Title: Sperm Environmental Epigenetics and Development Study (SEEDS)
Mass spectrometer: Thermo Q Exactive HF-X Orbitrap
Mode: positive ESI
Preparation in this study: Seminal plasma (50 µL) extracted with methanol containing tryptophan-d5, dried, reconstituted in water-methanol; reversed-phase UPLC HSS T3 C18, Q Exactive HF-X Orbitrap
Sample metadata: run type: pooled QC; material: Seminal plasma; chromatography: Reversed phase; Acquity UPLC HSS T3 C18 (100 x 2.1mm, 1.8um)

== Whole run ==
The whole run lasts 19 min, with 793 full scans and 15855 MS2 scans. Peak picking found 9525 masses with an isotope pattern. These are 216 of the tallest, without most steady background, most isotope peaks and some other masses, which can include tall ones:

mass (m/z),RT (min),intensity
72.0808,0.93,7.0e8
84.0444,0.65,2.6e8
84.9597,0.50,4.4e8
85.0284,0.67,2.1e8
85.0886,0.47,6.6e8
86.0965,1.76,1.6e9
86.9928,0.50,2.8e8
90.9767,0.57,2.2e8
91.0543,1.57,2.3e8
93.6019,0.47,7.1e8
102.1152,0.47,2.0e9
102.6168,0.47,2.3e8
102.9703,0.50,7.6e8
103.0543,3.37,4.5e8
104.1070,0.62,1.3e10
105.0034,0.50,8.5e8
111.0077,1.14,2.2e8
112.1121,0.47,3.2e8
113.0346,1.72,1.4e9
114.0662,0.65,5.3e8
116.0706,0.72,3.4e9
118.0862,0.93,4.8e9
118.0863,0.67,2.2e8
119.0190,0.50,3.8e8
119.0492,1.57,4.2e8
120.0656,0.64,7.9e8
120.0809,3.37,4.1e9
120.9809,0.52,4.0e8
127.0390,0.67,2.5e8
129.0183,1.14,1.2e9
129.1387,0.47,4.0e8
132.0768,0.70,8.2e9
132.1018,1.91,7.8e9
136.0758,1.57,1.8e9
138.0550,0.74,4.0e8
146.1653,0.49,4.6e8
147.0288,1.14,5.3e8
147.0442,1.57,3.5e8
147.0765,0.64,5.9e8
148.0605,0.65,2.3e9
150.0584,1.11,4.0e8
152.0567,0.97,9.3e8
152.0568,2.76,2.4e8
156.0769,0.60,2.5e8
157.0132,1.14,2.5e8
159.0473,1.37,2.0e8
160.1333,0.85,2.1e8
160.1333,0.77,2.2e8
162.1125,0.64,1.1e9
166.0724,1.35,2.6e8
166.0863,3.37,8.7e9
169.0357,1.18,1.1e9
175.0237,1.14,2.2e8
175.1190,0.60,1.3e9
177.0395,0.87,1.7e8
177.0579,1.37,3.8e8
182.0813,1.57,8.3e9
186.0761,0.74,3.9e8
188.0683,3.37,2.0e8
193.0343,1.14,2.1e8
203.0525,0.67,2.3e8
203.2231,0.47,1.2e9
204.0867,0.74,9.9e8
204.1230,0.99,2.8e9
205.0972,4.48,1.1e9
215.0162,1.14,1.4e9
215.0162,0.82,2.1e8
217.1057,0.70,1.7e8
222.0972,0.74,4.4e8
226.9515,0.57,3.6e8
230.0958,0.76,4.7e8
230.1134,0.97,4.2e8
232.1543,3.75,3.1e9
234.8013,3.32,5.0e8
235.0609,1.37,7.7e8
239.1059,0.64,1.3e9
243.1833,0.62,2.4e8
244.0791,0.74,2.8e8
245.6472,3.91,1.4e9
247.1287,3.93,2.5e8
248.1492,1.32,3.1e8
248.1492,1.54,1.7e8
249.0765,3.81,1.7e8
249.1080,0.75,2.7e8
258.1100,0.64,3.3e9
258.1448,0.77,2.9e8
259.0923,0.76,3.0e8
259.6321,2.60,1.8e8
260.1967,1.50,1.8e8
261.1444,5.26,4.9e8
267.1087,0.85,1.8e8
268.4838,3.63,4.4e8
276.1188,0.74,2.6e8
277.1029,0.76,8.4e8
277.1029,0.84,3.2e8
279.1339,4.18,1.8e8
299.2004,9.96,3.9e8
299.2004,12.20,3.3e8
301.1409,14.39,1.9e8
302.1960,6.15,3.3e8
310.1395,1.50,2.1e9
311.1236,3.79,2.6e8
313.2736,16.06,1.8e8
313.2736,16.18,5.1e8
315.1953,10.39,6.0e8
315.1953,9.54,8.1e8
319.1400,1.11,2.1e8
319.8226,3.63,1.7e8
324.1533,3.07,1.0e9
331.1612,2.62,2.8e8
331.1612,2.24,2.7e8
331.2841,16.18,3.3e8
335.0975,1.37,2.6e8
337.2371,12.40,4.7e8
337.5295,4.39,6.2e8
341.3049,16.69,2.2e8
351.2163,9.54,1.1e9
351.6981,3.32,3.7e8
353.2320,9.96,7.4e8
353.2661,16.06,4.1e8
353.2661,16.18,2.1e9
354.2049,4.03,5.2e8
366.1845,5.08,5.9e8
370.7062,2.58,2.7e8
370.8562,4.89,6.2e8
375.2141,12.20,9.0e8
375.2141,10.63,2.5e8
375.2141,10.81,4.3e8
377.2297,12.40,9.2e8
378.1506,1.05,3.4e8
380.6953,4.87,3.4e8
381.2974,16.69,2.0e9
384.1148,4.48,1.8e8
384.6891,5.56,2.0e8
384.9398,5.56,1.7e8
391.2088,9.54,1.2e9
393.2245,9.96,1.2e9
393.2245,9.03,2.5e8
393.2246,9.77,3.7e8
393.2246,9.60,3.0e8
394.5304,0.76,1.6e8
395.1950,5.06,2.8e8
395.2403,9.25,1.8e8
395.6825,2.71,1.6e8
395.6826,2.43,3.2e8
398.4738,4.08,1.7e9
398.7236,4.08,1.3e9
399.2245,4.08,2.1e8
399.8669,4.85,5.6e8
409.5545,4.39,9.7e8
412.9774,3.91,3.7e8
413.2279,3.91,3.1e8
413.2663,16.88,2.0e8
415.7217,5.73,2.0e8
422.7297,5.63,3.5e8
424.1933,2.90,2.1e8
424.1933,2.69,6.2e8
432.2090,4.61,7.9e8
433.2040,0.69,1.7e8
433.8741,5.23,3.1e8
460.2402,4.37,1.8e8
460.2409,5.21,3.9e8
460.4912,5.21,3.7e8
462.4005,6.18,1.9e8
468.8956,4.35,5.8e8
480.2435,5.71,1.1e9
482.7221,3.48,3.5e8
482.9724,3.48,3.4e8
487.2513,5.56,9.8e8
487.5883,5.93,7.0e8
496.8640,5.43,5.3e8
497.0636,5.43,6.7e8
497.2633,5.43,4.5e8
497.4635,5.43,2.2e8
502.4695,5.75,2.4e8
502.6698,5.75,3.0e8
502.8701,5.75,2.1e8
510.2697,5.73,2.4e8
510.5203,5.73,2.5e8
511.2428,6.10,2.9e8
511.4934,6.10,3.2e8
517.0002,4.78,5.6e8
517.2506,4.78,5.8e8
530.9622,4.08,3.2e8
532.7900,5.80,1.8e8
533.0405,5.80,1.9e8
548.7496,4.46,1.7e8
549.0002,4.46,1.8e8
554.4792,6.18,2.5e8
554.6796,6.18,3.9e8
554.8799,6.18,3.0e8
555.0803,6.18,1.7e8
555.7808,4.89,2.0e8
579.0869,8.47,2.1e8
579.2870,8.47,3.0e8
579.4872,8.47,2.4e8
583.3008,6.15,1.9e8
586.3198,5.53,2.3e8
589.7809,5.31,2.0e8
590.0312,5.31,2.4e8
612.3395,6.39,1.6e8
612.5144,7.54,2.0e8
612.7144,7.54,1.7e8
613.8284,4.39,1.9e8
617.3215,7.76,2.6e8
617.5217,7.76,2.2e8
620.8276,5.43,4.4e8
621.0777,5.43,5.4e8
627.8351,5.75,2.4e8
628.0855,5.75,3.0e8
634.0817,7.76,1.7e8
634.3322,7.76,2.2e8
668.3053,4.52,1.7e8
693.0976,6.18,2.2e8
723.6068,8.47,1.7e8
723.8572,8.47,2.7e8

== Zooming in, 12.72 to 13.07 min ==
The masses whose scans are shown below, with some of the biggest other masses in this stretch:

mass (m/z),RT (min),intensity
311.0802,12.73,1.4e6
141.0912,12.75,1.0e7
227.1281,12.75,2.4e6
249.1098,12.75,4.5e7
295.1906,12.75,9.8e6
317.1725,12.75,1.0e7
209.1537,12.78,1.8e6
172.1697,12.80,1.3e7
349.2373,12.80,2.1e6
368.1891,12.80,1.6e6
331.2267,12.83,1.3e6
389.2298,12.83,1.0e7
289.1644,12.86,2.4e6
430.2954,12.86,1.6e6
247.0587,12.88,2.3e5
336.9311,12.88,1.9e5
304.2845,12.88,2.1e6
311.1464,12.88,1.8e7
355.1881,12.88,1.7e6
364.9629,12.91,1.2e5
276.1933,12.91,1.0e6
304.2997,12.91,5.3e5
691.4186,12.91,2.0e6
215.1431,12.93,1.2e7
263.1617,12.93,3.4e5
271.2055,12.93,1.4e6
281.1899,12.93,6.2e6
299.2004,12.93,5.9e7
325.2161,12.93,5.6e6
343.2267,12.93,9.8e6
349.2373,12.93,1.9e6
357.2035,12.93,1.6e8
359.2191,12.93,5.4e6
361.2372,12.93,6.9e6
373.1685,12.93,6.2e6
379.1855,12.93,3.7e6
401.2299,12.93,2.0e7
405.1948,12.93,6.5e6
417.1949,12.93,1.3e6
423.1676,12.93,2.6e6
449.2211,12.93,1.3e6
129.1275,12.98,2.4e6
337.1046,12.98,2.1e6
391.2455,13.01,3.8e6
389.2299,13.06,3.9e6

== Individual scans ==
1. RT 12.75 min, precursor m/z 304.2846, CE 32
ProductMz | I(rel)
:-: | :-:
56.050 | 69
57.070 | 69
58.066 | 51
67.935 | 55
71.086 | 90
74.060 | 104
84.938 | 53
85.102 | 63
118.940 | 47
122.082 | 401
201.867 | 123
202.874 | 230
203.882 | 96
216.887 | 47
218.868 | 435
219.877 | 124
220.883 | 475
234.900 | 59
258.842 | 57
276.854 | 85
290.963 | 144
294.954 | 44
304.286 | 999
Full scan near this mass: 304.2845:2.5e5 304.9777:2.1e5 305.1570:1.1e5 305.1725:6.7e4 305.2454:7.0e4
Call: Ion formula C17H38NO3+; adduct and structure open. This scan alone may not settle the call.

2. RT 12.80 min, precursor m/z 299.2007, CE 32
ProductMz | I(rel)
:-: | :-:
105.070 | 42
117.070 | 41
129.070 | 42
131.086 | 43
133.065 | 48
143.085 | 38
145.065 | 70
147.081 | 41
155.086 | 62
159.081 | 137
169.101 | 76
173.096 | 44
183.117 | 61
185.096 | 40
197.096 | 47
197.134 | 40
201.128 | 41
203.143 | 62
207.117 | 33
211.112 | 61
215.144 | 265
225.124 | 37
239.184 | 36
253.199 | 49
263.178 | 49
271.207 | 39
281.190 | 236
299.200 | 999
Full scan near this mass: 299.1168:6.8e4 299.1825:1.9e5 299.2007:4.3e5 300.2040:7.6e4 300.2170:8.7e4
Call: Ion formula C20H27O2+; adduct and structure open. Possibly formed in the source. Confidence 1.00.
Assigned peaks:
- 105.070 = C8H9+
- 117.070 = C9H9+
- 129.070 = C10H9+
- 131.086 = C10H11+
- 133.065 = C9H9O+
- 143.085 = C11H11+
- 145.065 = C10H9O+
- 147.081 = C10H11O+
- 155.086 = C12H11+
- 159.081 = C11H11O+
- 169.101 = C13H13+
- 173.096 = C12H13O+
- 183.117 = C14H15+
- 185.096 = C13H13O+
- 197.096 = C14H13O+
- 201.128 = C14H17O+
- 203.143 = C14H19O+
- 211.112 = C15H15O+
- 215.144 = C15H19O+
- 281.190 = C20H25O+
- 299.200 = C20H27O2+ precursor

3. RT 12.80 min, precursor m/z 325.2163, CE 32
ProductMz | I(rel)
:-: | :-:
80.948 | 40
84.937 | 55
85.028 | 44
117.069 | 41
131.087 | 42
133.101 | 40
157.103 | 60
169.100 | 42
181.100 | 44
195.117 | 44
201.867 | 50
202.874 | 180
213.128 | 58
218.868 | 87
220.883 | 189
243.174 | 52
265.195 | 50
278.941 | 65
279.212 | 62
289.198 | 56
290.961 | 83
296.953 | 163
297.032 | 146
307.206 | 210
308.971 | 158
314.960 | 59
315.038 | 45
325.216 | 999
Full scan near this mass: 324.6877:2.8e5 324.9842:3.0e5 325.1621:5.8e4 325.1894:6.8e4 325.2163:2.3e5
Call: Ion formula C22H29O2+; adduct and structure open. The spectrum may be mixed.

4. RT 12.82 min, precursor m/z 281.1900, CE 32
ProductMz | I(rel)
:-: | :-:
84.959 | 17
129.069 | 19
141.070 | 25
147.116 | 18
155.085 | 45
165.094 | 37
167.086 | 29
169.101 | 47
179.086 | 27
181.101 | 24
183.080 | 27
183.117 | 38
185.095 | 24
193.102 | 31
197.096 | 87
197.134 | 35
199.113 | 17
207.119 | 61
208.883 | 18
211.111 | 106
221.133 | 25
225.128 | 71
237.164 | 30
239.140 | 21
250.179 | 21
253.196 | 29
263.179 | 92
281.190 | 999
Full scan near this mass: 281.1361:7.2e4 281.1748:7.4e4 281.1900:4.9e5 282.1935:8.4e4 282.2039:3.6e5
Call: Ion formula C20H25O+; adduct and structure open. Possibly formed in the source. Confidence 0.97.
Assigned peaks:
- 129.069 = C10H9+
- 141.070 = C11H9+
- 147.116 = C11H15+
- 155.085 = C12H11+
- 167.086 = C13H11+
- 169.101 = C13H13+
- 179.086 = C14H11+
- 181.101 = C14H13+
- 183.080 = C13H11O+
- 183.117 = C14H15+
- 193.102 = C15H13+
- 197.096 = C14H13O+
- 211.111 = C15H15O+
- 221.133 = C17H17+
- 225.128 = C16H17O+
- 237.164 = C18H21+
- 253.196 = C19H25+
- 263.179 = C20H23+
- 281.190 = C20H25O+ precursor

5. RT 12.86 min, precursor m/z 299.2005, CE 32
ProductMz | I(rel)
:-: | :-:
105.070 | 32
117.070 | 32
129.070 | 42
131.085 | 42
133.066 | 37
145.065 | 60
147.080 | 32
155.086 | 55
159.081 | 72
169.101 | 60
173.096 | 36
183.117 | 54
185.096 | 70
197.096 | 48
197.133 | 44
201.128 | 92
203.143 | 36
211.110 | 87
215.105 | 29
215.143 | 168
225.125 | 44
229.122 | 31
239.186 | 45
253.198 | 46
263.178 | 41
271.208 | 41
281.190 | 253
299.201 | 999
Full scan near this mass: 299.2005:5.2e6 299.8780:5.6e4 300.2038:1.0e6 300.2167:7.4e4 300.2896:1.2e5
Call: Ion formula C20H27O2+; adduct and structure open. Possibly formed in the source. Confidence 1.00.
Assigned peaks:
- 105.070 = C8H9+
- 117.070 = C9H9+
- 129.070 = C10H9+
- 131.085 = C10H11+
- 133.066 = C9H9O+
- 145.065 = C10H9O+
- 147.080 = C10H11O+
- 155.086 = C12H11+
- 159.081 = C11H11O+
- 169.101 = C13H13+
- 173.096 = C12H13O+
- 183.117 = C14H15+
- 185.096 = C13H13O+
- 197.096 = C14H13O+
- 197.133 = C15H17+
- 201.128 = C14H17O+
- 203.143 = C14H19O+
- 215.143 = C15H19O+
- 229.122 = C15H17O2+
- 281.190 = C20H25O+
- 299.201 = C20H27O2+ precursor

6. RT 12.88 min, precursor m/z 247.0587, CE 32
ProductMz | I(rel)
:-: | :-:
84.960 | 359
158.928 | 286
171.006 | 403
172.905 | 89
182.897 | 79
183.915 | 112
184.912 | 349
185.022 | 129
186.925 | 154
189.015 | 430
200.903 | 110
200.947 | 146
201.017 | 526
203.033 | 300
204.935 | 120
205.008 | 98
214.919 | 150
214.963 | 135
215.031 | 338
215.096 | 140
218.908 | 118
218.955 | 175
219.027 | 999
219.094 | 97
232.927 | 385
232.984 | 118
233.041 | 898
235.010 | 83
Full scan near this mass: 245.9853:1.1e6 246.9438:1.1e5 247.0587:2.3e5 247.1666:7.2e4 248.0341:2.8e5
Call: Precursor loses C2H4 to 219.027, C2H6O to 201.017. The spectrum may be mixed.

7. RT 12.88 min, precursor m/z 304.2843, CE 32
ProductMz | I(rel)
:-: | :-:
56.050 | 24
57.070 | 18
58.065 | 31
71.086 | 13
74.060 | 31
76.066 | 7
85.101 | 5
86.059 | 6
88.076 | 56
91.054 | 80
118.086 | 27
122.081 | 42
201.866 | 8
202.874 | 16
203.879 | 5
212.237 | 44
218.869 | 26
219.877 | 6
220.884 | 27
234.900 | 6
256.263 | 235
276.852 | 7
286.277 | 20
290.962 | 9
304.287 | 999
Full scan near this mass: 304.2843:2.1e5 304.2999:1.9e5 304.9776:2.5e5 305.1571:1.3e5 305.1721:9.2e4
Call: Ranked ion formulas (unconfirmed): C17H38NO3+, score 0.90. Assuming C17H38NO3+: assigned product ions: 256.263 C16H34NO+, 212.237 C14H30N+, 122.081 C4H12NO3+, 118.086 C5H12NO2+, 91.054 C7H7+, 88.076 C4H10NO+, 74.060 C3H8NO+, 71.086 C5H11+, 58.065 C3H8N+, 57.070 C4H9+, 56.050 C3H6N+. The spectrum may be mixed.

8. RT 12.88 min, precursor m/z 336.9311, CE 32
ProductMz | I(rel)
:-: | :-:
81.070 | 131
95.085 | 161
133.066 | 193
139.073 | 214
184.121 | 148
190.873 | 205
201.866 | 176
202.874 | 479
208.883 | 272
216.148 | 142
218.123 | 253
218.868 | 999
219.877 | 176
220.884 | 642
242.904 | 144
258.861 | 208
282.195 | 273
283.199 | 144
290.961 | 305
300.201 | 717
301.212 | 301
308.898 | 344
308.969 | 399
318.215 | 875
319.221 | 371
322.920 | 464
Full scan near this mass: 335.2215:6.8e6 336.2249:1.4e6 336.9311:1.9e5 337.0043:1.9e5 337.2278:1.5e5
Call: Likely inorganic or metal-containing ion. Confidence 0.80. The spectrum may be mixed.

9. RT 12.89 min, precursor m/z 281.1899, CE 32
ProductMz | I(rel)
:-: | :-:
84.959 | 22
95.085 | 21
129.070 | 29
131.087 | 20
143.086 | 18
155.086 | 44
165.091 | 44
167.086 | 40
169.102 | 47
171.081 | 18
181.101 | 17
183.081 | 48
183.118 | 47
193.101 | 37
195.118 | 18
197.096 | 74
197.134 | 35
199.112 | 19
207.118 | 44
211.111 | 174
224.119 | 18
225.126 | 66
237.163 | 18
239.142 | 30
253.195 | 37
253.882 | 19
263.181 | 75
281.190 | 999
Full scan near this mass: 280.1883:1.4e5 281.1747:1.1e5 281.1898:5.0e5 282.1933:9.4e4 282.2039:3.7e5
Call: Ion formula C20H25O+; adduct and structure open. Possibly formed in the source. Confidence 0.97.
Assigned peaks:
- 95.085 = C7H11+
- 129.070 = C10H9+
- 143.086 = C11H11+
- 155.086 = C12H11+
- 167.086 = C13H11+
- 171.081 = C12H11O+
- 181.101 = C14H13+
- 183.081 = C13H11O+
- 183.118 = C14H15+
- 193.101 = C15H13+
- 195.118 = C15H15+
- 197.096 = C14H13O+
- 199.112 = C14H15O+
- 207.118 = C16H15+
- 211.111 = C15H15O+
- 224.119 = C16H16O+•
- 237.163 = C18H21+
- 253.195 = C19H25+
- 263.181 = C20H23+
- 281.190 = C20H25O+ precursor

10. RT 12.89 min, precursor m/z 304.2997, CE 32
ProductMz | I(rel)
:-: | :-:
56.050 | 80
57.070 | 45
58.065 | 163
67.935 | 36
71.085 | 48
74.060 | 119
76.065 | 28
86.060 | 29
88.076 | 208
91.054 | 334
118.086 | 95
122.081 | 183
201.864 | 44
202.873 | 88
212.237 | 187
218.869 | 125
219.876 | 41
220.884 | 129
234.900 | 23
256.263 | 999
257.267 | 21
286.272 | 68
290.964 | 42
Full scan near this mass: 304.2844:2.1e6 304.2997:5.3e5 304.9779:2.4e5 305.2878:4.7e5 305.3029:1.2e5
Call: Best ion formula, uncertain: C21H38N+. The spectrum may be mixed.

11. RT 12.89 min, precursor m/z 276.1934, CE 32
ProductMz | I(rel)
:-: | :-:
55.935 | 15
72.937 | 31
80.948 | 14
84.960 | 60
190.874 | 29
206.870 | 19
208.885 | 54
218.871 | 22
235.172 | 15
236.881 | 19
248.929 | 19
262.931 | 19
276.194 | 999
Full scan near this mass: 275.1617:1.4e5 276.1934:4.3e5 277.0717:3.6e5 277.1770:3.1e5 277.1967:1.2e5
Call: Likely inorganic or metal-containing ion. Confidence 0.80.

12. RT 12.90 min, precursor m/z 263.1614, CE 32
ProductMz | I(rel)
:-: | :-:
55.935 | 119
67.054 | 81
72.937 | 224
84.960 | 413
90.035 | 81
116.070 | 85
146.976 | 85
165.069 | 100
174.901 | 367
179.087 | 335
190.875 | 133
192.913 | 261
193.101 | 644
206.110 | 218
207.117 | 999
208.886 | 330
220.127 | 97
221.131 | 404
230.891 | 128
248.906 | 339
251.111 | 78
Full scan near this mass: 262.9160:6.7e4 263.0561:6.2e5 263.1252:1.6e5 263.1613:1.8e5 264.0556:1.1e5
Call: Likely inorganic or metal-containing ion. This scan alone may not settle the call. Confidence 0.78. The spectrum may be mixed.

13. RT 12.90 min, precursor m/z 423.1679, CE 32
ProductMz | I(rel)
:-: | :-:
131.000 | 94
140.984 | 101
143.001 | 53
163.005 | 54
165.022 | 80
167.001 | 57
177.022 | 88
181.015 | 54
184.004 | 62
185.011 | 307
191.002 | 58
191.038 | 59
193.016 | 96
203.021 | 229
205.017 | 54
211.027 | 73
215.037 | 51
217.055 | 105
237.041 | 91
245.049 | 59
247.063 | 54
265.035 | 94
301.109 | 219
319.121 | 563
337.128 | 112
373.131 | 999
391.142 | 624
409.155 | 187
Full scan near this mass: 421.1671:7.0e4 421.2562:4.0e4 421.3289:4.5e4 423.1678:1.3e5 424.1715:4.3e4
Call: Likely metal adduct ion. Confidence 0.56.

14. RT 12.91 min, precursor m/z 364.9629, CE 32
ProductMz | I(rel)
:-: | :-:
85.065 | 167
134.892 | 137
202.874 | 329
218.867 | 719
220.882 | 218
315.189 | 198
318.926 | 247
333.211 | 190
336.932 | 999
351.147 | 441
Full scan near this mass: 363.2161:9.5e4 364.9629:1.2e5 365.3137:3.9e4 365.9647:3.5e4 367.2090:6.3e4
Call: Likely inorganic or metal-containing ion. Confidence 0.80.

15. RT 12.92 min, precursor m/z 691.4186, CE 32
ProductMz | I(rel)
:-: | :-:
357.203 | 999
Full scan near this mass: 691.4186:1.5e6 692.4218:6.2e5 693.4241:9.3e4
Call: Best ion formula, uncertain: C40H60NaO8+. Confidence 0.85.
Assigned peaks:
- 357.203 = C20H30NaO4+

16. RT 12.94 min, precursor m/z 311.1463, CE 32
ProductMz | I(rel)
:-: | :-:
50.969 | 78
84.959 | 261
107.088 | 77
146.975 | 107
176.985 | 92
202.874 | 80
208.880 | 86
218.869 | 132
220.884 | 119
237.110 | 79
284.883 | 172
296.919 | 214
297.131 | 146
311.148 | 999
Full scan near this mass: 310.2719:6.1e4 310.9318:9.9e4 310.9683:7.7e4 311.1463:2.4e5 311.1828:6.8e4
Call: Best ion formula, uncertain: C14H24NaO6+. This scan alone may not settle the call. The spectrum may be mixed.

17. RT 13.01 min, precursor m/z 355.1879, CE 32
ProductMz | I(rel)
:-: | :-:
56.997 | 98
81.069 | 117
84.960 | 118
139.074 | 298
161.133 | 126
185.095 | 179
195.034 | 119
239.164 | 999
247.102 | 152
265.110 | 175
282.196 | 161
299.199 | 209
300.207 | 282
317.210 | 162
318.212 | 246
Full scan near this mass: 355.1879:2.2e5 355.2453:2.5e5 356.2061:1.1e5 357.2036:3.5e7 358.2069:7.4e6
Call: Best ion formula, uncertain: C20H28NaO4+. Confidence 0.61. The spectrum may be mixed.
Assigned peaks:
- 56.997 = C2HO2+
- 81.069 = C6H9+
- 139.074 = C6H12NaO2+
- 161.133 = C12H17+
- 239.164 = C14H23O3+
- 282.196 = C18H27NaO+•
- 299.199 = C18H28NaO2+
Chance of each structure for C20H28O4 [M+Na]+:
- Horminone, CC(C)C1=C(O)C2=C(C(=O)C1=O)C1(C)CCCC(C)(C)C1CC2O, p=0.11
- something else, p=0.89

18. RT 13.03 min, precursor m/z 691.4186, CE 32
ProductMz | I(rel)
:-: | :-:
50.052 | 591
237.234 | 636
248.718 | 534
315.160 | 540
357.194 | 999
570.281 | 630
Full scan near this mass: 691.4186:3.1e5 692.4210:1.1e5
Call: Best ion formula, uncertain: C40H60NaO8+. This scan alone may not settle the call. Much of the strong signal is not assigned to this ion.

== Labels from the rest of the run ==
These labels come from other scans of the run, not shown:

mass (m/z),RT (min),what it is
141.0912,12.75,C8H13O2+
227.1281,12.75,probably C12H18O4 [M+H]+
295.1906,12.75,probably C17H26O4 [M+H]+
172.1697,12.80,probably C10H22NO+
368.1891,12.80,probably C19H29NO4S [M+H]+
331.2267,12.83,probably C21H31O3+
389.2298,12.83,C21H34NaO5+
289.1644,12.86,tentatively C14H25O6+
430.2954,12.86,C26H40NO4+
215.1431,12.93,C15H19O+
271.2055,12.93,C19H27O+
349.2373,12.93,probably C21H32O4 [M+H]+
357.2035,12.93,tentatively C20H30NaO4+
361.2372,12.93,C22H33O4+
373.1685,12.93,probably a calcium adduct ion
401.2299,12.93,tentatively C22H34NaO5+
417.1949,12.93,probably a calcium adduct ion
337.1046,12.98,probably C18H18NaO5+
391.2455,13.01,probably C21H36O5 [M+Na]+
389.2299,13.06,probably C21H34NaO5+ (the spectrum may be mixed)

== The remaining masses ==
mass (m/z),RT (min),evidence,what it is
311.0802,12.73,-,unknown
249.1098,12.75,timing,probably [M+Na]+ of the molecule that gives 227.1281 (C12H18O4)
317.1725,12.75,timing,probably [M+Na]+ of the molecule that gives 295.1906 (C17H26O4)
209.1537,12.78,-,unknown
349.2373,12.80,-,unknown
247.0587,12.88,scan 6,unknown
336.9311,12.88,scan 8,probably an inorganic or metal-containing ion
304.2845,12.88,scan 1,probably C17H38NO3+
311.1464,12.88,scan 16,tentatively C14H24NaO6+ (the spectrum may be mixed)
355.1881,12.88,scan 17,tentatively C20H28NaO4+ (the spectrum may be mixed)
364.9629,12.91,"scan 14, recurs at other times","probably an inorganic or metal-containing ion (perhaps background, or a peak's tail)"
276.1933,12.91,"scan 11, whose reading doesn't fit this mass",unknown
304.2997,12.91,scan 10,tentatively C21H38N+ (the spectrum may be mixed)
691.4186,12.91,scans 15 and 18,tentatively C40H60NaO8+
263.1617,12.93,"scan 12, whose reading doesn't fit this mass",unknown
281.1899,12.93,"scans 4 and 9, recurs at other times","C20H25O+ (perhaps background, or a peak's tail)"
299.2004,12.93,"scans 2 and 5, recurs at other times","C20H27O2+ (perhaps background, or a peak's tail)"
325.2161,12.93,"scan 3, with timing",probably [M+H-2H2O]+ of the molecule that gives 361.2372 (C22H32O4)
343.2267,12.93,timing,probably [M+H-H2O]+ of the molecule that gives 361.2372 (C22H32O4)
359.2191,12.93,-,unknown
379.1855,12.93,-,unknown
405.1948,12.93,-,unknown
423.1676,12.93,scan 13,probably a metal adduct ion
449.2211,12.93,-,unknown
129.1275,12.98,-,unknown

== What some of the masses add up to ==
- At 12.75 min, 2 masses probably come from one molecule, C17H26O4: 295.1906 [M+H]+ and 317.1725 [M+Na]+.
- At 12.75 min, 2 masses probably come from one molecule, C12H18O4: 227.1281 [M+H]+ and 249.1098 [M+Na]+.
- At 12.93 min, 3 masses probably come from one molecule, C22H32O4: 361.2372 [M+H]+, 343.2267 [M+H-H2O]+ and 325.2161 [M+H-2H2O]+.